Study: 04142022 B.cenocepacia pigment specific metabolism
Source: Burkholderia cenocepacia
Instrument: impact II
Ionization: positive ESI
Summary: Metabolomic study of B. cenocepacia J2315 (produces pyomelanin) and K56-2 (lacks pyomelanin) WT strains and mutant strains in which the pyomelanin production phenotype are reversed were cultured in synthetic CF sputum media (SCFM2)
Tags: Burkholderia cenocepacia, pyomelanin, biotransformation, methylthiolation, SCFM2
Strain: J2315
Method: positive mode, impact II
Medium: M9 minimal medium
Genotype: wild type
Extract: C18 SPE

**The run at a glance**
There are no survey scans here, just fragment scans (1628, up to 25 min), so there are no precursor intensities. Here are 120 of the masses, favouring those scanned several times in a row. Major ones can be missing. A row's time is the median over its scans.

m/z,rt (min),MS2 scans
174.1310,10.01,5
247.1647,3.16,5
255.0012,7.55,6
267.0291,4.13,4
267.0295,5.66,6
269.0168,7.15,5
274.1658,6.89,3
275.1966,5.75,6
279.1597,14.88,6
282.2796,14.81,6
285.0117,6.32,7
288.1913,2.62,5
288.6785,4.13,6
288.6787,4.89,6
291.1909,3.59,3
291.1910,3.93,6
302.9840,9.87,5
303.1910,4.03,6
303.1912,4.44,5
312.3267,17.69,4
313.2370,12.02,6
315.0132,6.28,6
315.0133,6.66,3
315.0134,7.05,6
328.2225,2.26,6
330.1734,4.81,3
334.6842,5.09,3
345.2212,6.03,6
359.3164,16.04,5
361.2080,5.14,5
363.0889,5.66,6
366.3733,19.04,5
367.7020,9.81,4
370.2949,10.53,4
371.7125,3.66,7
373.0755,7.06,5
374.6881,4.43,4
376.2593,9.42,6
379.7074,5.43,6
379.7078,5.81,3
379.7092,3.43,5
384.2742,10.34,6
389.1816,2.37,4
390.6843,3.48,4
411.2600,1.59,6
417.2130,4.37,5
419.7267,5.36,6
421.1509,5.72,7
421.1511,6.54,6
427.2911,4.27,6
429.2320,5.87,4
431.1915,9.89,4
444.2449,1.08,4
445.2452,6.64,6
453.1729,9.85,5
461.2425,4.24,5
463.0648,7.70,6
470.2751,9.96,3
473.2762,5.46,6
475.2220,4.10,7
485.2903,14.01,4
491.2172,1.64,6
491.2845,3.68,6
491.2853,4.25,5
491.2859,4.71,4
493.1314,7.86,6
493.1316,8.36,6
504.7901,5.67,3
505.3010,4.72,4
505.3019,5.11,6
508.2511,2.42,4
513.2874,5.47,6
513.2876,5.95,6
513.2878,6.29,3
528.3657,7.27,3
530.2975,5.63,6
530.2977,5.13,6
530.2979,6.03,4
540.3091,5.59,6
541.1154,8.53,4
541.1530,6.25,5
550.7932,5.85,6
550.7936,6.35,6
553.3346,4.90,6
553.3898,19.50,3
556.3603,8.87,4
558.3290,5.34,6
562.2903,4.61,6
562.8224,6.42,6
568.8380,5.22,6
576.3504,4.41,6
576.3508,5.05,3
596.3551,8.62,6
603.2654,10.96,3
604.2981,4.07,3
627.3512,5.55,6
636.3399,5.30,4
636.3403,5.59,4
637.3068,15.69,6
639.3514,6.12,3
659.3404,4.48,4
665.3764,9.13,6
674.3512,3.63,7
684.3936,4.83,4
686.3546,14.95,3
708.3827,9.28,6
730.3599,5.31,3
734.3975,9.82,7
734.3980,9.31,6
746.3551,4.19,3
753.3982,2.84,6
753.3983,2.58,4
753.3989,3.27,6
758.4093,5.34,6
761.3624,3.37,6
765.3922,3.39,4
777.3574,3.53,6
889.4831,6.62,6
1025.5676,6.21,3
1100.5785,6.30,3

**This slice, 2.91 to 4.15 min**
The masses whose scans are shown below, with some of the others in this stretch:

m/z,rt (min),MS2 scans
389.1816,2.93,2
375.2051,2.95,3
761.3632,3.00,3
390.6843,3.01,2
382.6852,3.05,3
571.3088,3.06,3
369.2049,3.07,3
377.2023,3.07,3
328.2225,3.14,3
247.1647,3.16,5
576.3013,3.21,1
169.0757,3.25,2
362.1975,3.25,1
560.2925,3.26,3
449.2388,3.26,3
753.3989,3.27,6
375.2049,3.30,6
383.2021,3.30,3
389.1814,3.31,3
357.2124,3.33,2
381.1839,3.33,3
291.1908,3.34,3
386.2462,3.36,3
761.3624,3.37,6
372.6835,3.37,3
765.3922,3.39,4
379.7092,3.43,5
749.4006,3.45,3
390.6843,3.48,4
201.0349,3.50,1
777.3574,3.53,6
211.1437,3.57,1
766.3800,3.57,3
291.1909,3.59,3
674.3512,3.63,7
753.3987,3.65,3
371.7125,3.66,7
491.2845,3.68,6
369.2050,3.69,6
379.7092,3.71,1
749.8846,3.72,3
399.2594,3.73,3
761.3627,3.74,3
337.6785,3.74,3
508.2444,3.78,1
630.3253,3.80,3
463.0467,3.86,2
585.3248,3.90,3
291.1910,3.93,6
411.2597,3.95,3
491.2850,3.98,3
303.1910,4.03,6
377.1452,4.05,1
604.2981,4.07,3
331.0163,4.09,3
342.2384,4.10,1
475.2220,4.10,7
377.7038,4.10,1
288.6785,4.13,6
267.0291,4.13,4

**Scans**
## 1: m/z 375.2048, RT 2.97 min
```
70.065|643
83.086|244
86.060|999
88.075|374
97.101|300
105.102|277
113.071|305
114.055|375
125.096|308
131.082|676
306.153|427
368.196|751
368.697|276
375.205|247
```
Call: Fragments with one fitting formula: 131.082 C5H11N2O2+, 114.055 C5H8NO2+, 113.071 C5H9N2O+, 105.102 C4H13N2O+, 97.101 C7H13+, 88.075 C4H10NO+, 86.060 C4H8NO+, 83.086 C6H11+, 70.065 C4H8N+. Often a marker: 70.065 (proline immonium); isomers are possible. No confident formula. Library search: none.

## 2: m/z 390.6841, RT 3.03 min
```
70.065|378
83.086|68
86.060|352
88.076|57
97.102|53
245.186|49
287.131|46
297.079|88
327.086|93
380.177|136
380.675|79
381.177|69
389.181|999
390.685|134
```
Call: Fragments with one fitting formula: 97.102 C7H13+, 88.076 C4H10NO+, 86.060 C4H8NO+, 83.086 C6H11+, 70.065 C4H8N+. Often a marker: 70.065 (proline immonium); isomers are possible. No confident formula. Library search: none.

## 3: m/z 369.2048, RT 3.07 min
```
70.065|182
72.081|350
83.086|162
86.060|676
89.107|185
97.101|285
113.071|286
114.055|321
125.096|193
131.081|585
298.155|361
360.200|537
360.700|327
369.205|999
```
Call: Fragments with one fitting formula: 131.081 C5H11N2O2+, 114.055 C5H8NO2+, 113.071 C5H9N2O+, 97.101 C7H13+, 89.107 C4H13N2+, 86.060 C4H8NO+, 83.086 C6H11+, 72.081 C4H10N+, 70.065 C4H8N+. Often a marker: 70.065 (proline immonium); isomers are possible. No confident formula. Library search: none.

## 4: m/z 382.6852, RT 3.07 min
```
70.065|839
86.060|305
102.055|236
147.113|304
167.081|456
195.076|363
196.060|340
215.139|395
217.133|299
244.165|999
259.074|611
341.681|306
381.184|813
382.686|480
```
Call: Fragments with one fitting formula: 147.113 C6H15N2O2+, 102.055 C4H8NO2+, 86.060 C4H8NO+, 70.065 C4H8N+. Often a marker: 70.065 (proline immonium); isomers are possible. No confident formula. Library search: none.

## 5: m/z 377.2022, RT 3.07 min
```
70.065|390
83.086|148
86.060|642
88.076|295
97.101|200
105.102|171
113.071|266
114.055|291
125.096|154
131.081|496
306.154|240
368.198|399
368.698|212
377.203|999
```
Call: Fragments with one fitting formula: 131.081 C5H11N2O2+, 114.055 C5H8NO2+, 113.071 C5H9N2O+, 105.102 C4H13N2O+, 97.101 C7H13+, 88.076 C4H10NO+, 86.060 C4H8NO+, 83.086 C6H11+, 70.065 C4H8N+. Often a marker: 70.065 (proline immonium); isomers are possible. No confident formula. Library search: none.

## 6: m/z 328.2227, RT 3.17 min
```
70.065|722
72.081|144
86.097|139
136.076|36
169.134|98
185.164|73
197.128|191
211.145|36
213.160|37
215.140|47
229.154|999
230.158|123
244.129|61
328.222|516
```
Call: [M+H]+ of C16H29N3O4; a weak lead is Diprotin B, CC(C)CC(NC(=O)C1CCCN1C(=O)C(N)C(C)C)C(=O)O or something close to it. Class: Carboxylic acids and derivatives.
Assigned peaks: 328.222 C16H30N3O4+ precursor | 244.129 C10H18N3O4+ loss of C6H12 | 229.154 C11H21N2O3+ loss of C5H9NO | 215.140 C10H19N2O3+ loss of C6H11NO | 197.128 C10H17N2O2+ loss of C6H13NO2 | 185.164 C10H21N2O+ loss of C6H9NO3 | 169.134 C9H17N2O+ loss of C7H13NO3 | 86.097 C5H12N+ | 72.081 C4H10N+ | 70.065 C4H8N+
Chance of each structure for C16H29N3O4 [M+H]+: Diprotin B, CC(C)CC(NC(=O)C1CCCN1C(=O)C(N)C(C)C)C(=O)O: 30% | CCC(C)C(NC(=O)C1CCCN1C(=O)C(N)C(C)C)C(=O)O: 11% | not listed: 59%

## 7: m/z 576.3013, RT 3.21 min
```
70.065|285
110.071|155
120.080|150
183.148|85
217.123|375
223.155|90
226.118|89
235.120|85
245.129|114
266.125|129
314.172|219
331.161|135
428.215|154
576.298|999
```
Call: Fragments with one fitting formula: 120.080 C8H10N+, 110.071 C5H8N3+, 70.065 C4H8N+. Often a marker: 120.080 (phenylalanine immonium), 110.071 (histidine immonium), 70.065 (proline immonium); isomers are possible. No confident formula. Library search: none.

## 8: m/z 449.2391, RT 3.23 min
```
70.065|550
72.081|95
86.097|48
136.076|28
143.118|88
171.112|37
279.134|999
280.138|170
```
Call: Likely formula C22H32N4O6 ([M+H]+, ion C22H33N4O6+). Class: Polypeptides.
Assigned peaks: 279.134 C14H19N2O4+ loss of C8H14N2O2 | 143.118 C7H15N2O+ | 86.097 C5H12N+ | 72.081 C4H10N+ | 70.065 C4H8N+

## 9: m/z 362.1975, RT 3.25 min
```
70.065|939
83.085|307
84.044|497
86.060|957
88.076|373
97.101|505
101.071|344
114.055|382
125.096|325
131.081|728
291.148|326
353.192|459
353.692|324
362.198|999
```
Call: Fragments with one fitting formula: 131.081 C5H11N2O2+, 114.055 C5H8NO2+, 101.071 C4H9N2O+, 97.101 C7H13+, 88.076 C4H10NO+, 86.060 C4H8NO+, 84.044 C4H6NO+, 83.085 C6H11+, 70.065 C4H8N+. Often a marker: 84.044 (glutamate or glutamine fragment), 70.065 (proline immonium); isomers are possible. No confident formula. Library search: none.

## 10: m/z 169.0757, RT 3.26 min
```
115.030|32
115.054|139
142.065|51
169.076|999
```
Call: Likely formula C11H8N2 ([M+H]+, ion C11H9N2+).
Assigned peaks: 169.076 C11H9N2+ precursor | 142.065 C10H8N+ loss of HCN | 115.054 C9H7+ loss of C2H2N2
Chance of each structure for C11H8N2 [M+H]+: Norharman, c1ccc2c(c1)[nH]c1cnccc12: 13% | 5-Carboline, c1ccc2c(c1)[nH]c1ccncc12: 4% | Carboline, c1ccc2c(c1)[nH]c1ncccc12: 4% | not listed: 79%

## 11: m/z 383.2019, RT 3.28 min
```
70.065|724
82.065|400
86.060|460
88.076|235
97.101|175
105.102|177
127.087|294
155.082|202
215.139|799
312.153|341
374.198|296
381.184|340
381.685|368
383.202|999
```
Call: Fragments with one fitting formula: 105.102 C4H13N2O+, 97.101 C7H13+, 88.076 C4H10NO+, 86.060 C4H8NO+, 82.065 C5H8N+, 70.065 C4H8N+. Often a marker: 70.065 (proline immonium); isomers are possible. No confident formula. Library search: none.

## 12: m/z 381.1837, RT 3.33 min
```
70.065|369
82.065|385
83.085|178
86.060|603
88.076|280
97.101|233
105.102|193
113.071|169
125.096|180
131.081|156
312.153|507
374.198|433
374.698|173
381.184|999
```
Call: Fragments with one fitting formula: 131.081 C5H11N2O2+, 113.071 C5H9N2O+, 105.102 C4H13N2O+, 97.101 C7H13+, 88.076 C4H10NO+, 86.060 C4H8NO+, 83.085 C6H11+, 82.065 C5H8N+, 70.065 C4H8N+. Often a marker: 70.065 (proline immonium); isomers are possible. No confident formula. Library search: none.

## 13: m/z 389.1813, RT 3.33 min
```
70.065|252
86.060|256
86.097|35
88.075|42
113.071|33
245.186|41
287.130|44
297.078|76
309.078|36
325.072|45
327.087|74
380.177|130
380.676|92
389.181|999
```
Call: Fragments with one fitting formula: 113.071 C5H9N2O+, 88.075 C4H10NO+, 86.097 C5H12N+, 86.060 C4H8NO+, 70.065 C4H8N+. Often a marker: 70.065 (proline immonium); isomers are possible. No confident formula. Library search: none.

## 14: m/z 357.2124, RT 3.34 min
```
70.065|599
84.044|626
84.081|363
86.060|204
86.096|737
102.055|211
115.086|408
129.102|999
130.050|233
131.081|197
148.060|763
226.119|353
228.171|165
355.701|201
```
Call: Likely formula C16H28N4O5 ([M+H]+, ion C16H29N4O5+).
Assigned peaks: 228.171 C11H22N3O2+ loss of C5H7NO3 | 226.119 C10H16N3O3+ loss of C6H13NO2 | 148.060 C5H10NO4+ | 131.081 C5H11N2O2+ | 130.050 C5H8NO3+ | 129.102 C6H13N2O+ | 115.086 C5H11N2O+ | 102.055 C4H8NO2+ | 86.096 C5H12N+ | 86.060 C4H8NO+ | 84.081 C5H10N+ | 84.044 C4H6NO+ | 70.065 C4H8N+

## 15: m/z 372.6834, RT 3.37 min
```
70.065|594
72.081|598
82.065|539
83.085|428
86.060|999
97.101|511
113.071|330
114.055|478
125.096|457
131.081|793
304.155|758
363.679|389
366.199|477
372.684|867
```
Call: Fragments with one fitting formula: 131.081 C5H11N2O2+, 114.055 C5H8NO2+, 113.071 C5H9N2O+, 97.101 C7H13+, 86.060 C4H8NO+, 83.085 C6H11+, 82.065 C5H8N+, 72.081 C4H10N+, 70.065 C4H8N+. Often a marker: 70.065 (proline immonium); isomers are possible. No confident formula. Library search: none.

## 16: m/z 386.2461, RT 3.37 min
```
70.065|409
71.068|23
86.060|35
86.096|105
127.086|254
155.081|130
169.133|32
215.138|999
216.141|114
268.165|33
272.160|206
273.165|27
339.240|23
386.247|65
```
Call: Likely formula C18H32N4O5 ([M+H]+, ion C18H33N4O5+). Class: Polypeptides. The selected precursor is its M+1 isotope peak.

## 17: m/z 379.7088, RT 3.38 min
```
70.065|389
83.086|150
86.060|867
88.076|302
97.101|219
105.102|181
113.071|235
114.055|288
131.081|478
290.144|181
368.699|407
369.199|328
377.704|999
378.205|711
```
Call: Fragments with one fitting formula: 131.081 C5H11N2O2+, 114.055 C5H8NO2+, 113.071 C5H9N2O+, 105.102 C4H13N2O+, 97.101 C7H13+, 88.076 C4H10NO+, 86.060 C4H8NO+, 83.086 C6H11+, 70.065 C4H8N+. Often a marker: 70.065 (proline immonium); isomers are possible. No confident formula. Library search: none.

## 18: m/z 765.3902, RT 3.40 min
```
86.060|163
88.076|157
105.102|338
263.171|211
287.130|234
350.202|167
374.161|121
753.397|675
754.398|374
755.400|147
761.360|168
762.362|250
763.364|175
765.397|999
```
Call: Fragments with one fitting formula: 105.102 C4H13N2O+, 88.076 C4H10NO+, 86.060 C4H8NO+. No confident formula. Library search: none.

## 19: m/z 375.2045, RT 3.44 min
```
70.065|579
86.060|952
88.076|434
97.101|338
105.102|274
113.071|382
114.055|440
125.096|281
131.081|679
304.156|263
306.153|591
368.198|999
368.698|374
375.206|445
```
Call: Fragments with one fitting formula: 131.081 C5H11N2O2+, 114.055 C5H8NO2+, 113.071 C5H9N2O+, 105.102 C4H13N2O+, 97.101 C7H13+, 88.076 C4H10NO+, 86.060 C4H8NO+, 70.065 C4H8N+. Often a marker: 70.065 (proline immonium); isomers are possible. No confident formula. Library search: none.

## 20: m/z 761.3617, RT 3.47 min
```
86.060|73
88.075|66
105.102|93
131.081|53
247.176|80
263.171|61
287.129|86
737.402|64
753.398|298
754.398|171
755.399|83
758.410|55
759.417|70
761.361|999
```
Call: Fragments with one fitting formula: 131.081 C5H11N2O2+, 105.102 C4H13N2O+, 88.075 C4H10NO+, 86.060 C4H8NO+. No confident formula. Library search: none.

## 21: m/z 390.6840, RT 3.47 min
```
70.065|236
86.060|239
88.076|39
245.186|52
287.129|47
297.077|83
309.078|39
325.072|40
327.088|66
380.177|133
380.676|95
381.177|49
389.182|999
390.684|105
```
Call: Fragments with one fitting formula: 86.060 C4H8NO+, 70.065 C4H8N+. Often a marker: 70.065 (proline immonium); isomers are possible. No confident formula. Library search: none.

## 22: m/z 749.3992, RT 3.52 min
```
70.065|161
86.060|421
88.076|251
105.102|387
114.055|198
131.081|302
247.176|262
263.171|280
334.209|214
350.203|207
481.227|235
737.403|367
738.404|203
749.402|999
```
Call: Fragments with one fitting formula: 131.081 C5H11N2O2+, 114.055 C5H8NO2+, 105.102 C4H13N2O+, 88.076 C4H10NO+, 86.060 C4H8NO+, 70.065 C4H8N+. Often a marker: 70.065 (proline immonium); isomers are possible. No confident formula. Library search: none.

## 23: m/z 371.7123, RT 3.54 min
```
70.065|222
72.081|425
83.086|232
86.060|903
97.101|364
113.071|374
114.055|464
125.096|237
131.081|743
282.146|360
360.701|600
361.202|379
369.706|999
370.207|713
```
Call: Fragments with one fitting formula: 131.081 C5H11N2O2+, 114.055 C5H8NO2+, 113.071 C5H9N2O+, 97.101 C7H13+, 86.060 C4H8NO+, 83.086 C6H11+, 72.081 C4H10N+, 70.065 C4H8N+. Often a marker: 70.065 (proline immonium); isomers are possible. No confident formula. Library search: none.

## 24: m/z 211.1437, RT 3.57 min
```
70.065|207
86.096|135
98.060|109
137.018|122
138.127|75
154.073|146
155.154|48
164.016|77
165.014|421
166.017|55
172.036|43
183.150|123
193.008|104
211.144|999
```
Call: Ion formula C11H19N2O2+; adduct and structure open. Class: Carboxylic acids and derivatives.
Assigned peaks: 211.144 C11H19N2O2+ precursor | 183.150 C10H19N2O+ loss of CO | 155.154 C9H19N2+ loss of C2O2 | 154.073 C7H10N2O2+• | 138.127 C9H16N+ loss of C2H3NO2 | 98.060 C5H8NO+ loss of C6H11NO | 86.096 C5H12N+ loss of C6H7NO2 | 70.065 C4H8N+ loss of C7H11NO2

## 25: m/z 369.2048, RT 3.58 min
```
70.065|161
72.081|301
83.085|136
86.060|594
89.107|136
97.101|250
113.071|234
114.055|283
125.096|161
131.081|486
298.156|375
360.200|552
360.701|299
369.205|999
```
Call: Fragments with one fitting formula: 131.081 C5H11N2O2+, 114.055 C5H8NO2+, 113.071 C5H9N2O+, 97.101 C7H13+, 89.107 C4H13N2+, 86.060 C4H8NO+, 83.085 C6H11+, 72.081 C4H10N+, 70.065 C4H8N+. Often a marker: 70.065 (proline immonium); isomers are possible. No confident formula. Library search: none.

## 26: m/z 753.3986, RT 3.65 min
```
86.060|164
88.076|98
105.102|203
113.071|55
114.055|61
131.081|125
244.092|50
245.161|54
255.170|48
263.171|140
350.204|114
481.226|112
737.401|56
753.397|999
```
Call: Fragments with one fitting formula: 131.081 C5H11N2O2+, 114.055 C5H8NO2+, 113.071 C5H9N2O+, 105.102 C4H13N2O+, 88.076 C4H10NO+, 86.060 C4H8NO+. No confident formula. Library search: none.

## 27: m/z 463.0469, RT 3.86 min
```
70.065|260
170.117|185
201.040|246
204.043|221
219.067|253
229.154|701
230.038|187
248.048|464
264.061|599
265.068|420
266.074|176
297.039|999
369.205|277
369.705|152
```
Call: Fragments with one fitting formula: 70.065 C4H8N+. Often a marker: 70.065 (proline immonium); isomers are possible. No confident formula. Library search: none.

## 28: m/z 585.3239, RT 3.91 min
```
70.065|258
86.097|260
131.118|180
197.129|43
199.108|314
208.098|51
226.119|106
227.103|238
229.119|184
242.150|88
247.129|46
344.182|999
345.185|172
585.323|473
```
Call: Likely formula C26H44N6O9 ([M+H]+, ion C26H45N6O9+). Class: Carboxylic acids and derivatives.
Assigned peaks: 585.323 C26H45N6O9+ precursor | 344.182 C15H26N3O6+ | 242.150 C11H20N3O3+ | 227.103 C10H15N2O4+ | 226.119 C10H16N3O3+ | 208.098 C11H14NO3+ | 199.108 C9H15N2O3+ | 197.129 C10H17N2O2+ | 131.118 C6H15N2O+ | 86.097 C5H12N+ | 70.065 C4H8N+
Chance of each structure for C26H44N6O9 [M+H]+: CC(C)CC(N)C(=O)NC(CCC(N)=O)C(=O)N1CCCC1C(=O)NC(CCC(=O)O)C(=O)NC(C(=O)O)C(C)C (in silico): 10% | not listed: 90%

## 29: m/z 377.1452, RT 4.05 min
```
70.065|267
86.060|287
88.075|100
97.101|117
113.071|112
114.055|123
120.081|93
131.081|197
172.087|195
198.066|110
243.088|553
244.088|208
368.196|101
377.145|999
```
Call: [M+H]+ of C17H20N4O6; best candidate, uncertain: Riboflavin, Cc1cc2nc3c(=O)[nH]c(=O)nc-3n(CC(O)C(O)C(O)CO)c2cc1C. Class: Pteridines and derivatives.
Assigned peaks: 377.145 C17H21N4O6+ precursor | 244.088 C16H10N3+ | 198.066 C11H8N3O+ loss of C6H13NO5 | 172.087 C10H10N3+ | 131.081 C5H11N2O2+ | 120.081 C8H10N+ | 114.055 C5H8NO2+ | 113.071 C5H9N2O+ | 97.101 C7H13+ | 88.075 C4H10NO+ | 86.060 C4H8NO+ | 70.065 C4H8N+
Chance of each structure for C17H20N4O6 [M+H]+: Riboflavin, Cc1cc2nc3c(=O)[nH]c(=O)nc-3n(CC(O)C(O)C(O)CO)c2cc1C: 63% | Cc1cc2nc(-c3nnco3)c(=O)n(CC(O)C(O)C(O)CO)c2cc1C: 12% | Cc1cc2nc3[nH]c(=O)n(CC(O)C(O)C(O)CO)c(=O)c3nc2cc1C: 6% | Cc1cccc2c1nc1c(=O)n(C)c(=O)nc-1n2CC(O)C(O)C(O)CO: 5% | Cc1ccc2c(nc3c(=O)[nH]c(=O)nc-3n2CC(O)C(O)C(O)CO)c1C: 3% | not listed: 11%

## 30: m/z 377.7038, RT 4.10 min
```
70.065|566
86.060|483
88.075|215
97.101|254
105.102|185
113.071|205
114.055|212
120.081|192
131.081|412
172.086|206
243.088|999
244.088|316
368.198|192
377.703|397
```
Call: Fragments with one fitting formula: 131.081 C5H11N2O2+, 120.081 C8H10N+, 114.055 C5H8NO2+, 113.071 C5H9N2O+, 105.102 C4H13N2O+, 97.101 C7H13+, 88.075 C4H10NO+, 86.060 C4H8NO+, 70.065 C4H8N+. Often a marker: 120.081 (phenylalanine immonium), 70.065 (proline immonium); isomers are possible. No confident formula. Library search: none.

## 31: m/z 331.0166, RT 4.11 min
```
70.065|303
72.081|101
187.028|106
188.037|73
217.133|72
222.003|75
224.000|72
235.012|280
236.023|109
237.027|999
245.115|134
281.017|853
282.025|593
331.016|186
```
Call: Fragments with one fitting formula: 72.081 C4H10N+, 70.065 C4H8N+. Often a marker: 70.065 (proline immonium); isomers are possible. Ranked ion formulas (unconfirmed): C10H11N4O5S2+ 0.43. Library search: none.

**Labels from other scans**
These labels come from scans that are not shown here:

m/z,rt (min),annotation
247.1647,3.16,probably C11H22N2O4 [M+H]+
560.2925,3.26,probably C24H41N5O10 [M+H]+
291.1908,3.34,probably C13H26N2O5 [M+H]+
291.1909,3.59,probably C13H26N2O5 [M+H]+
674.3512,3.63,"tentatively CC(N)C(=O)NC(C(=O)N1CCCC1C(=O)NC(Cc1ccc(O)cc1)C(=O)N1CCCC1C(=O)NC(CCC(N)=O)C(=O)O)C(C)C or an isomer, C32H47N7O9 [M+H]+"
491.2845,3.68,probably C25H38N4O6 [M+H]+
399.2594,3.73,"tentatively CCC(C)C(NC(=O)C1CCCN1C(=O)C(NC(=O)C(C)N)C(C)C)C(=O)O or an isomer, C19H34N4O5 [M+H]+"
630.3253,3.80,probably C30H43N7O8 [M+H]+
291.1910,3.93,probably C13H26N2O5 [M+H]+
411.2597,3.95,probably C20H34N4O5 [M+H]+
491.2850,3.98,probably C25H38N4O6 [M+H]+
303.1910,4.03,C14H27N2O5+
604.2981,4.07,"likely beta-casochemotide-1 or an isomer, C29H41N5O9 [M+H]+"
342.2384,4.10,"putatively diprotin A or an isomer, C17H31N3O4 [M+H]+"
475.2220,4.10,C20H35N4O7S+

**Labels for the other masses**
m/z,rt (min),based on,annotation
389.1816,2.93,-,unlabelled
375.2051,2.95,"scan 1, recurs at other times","unlabelled (perhaps background, or a peak's tail)"
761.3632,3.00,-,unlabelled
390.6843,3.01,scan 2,unlabelled
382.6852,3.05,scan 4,unlabelled
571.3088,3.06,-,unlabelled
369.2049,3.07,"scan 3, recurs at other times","unlabelled (perhaps background, or a peak's tail)"
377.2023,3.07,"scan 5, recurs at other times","unlabelled (perhaps background, or a peak's tail)"
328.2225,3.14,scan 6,"tentatively Diprotin B or an isomer, C16H29N3O4 [M+H]+"
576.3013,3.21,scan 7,unlabelled
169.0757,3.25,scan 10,probably C11H8N2 [M+H]+
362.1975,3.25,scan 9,unlabelled
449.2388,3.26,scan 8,probably C22H32N4O6 [M+H]+
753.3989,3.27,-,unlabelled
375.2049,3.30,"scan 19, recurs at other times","unlabelled (perhaps background, or a peak's tail)"
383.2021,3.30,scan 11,unlabelled
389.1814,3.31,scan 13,unlabelled
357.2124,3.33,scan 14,probably C16H28N4O5 [M+H]+
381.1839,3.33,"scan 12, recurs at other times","unlabelled (perhaps background, or a peak's tail)"
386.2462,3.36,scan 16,perhaps an isotope peak of C18H33N4O5+
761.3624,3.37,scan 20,unlabelled
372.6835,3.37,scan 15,unlabelled
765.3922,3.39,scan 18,unlabelled
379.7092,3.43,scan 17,unlabelled
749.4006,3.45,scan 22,unlabelled
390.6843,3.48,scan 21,unlabelled
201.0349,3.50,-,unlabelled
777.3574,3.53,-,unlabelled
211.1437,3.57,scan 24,C11H19N2O2+
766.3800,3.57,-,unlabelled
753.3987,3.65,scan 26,unlabelled
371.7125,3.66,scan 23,unlabelled
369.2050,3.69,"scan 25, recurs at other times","unlabelled (perhaps background, or a peak's tail)"
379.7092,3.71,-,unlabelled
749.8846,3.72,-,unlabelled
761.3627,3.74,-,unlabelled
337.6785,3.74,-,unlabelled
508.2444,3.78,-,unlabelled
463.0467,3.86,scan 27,unlabelled
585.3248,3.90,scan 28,probably C26H44N6O9 [M+H]+
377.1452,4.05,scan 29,"tentatively Riboflavin, C17H20N4O6 [M+H]+"
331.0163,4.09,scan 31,unlabelled
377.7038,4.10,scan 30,unlabelled
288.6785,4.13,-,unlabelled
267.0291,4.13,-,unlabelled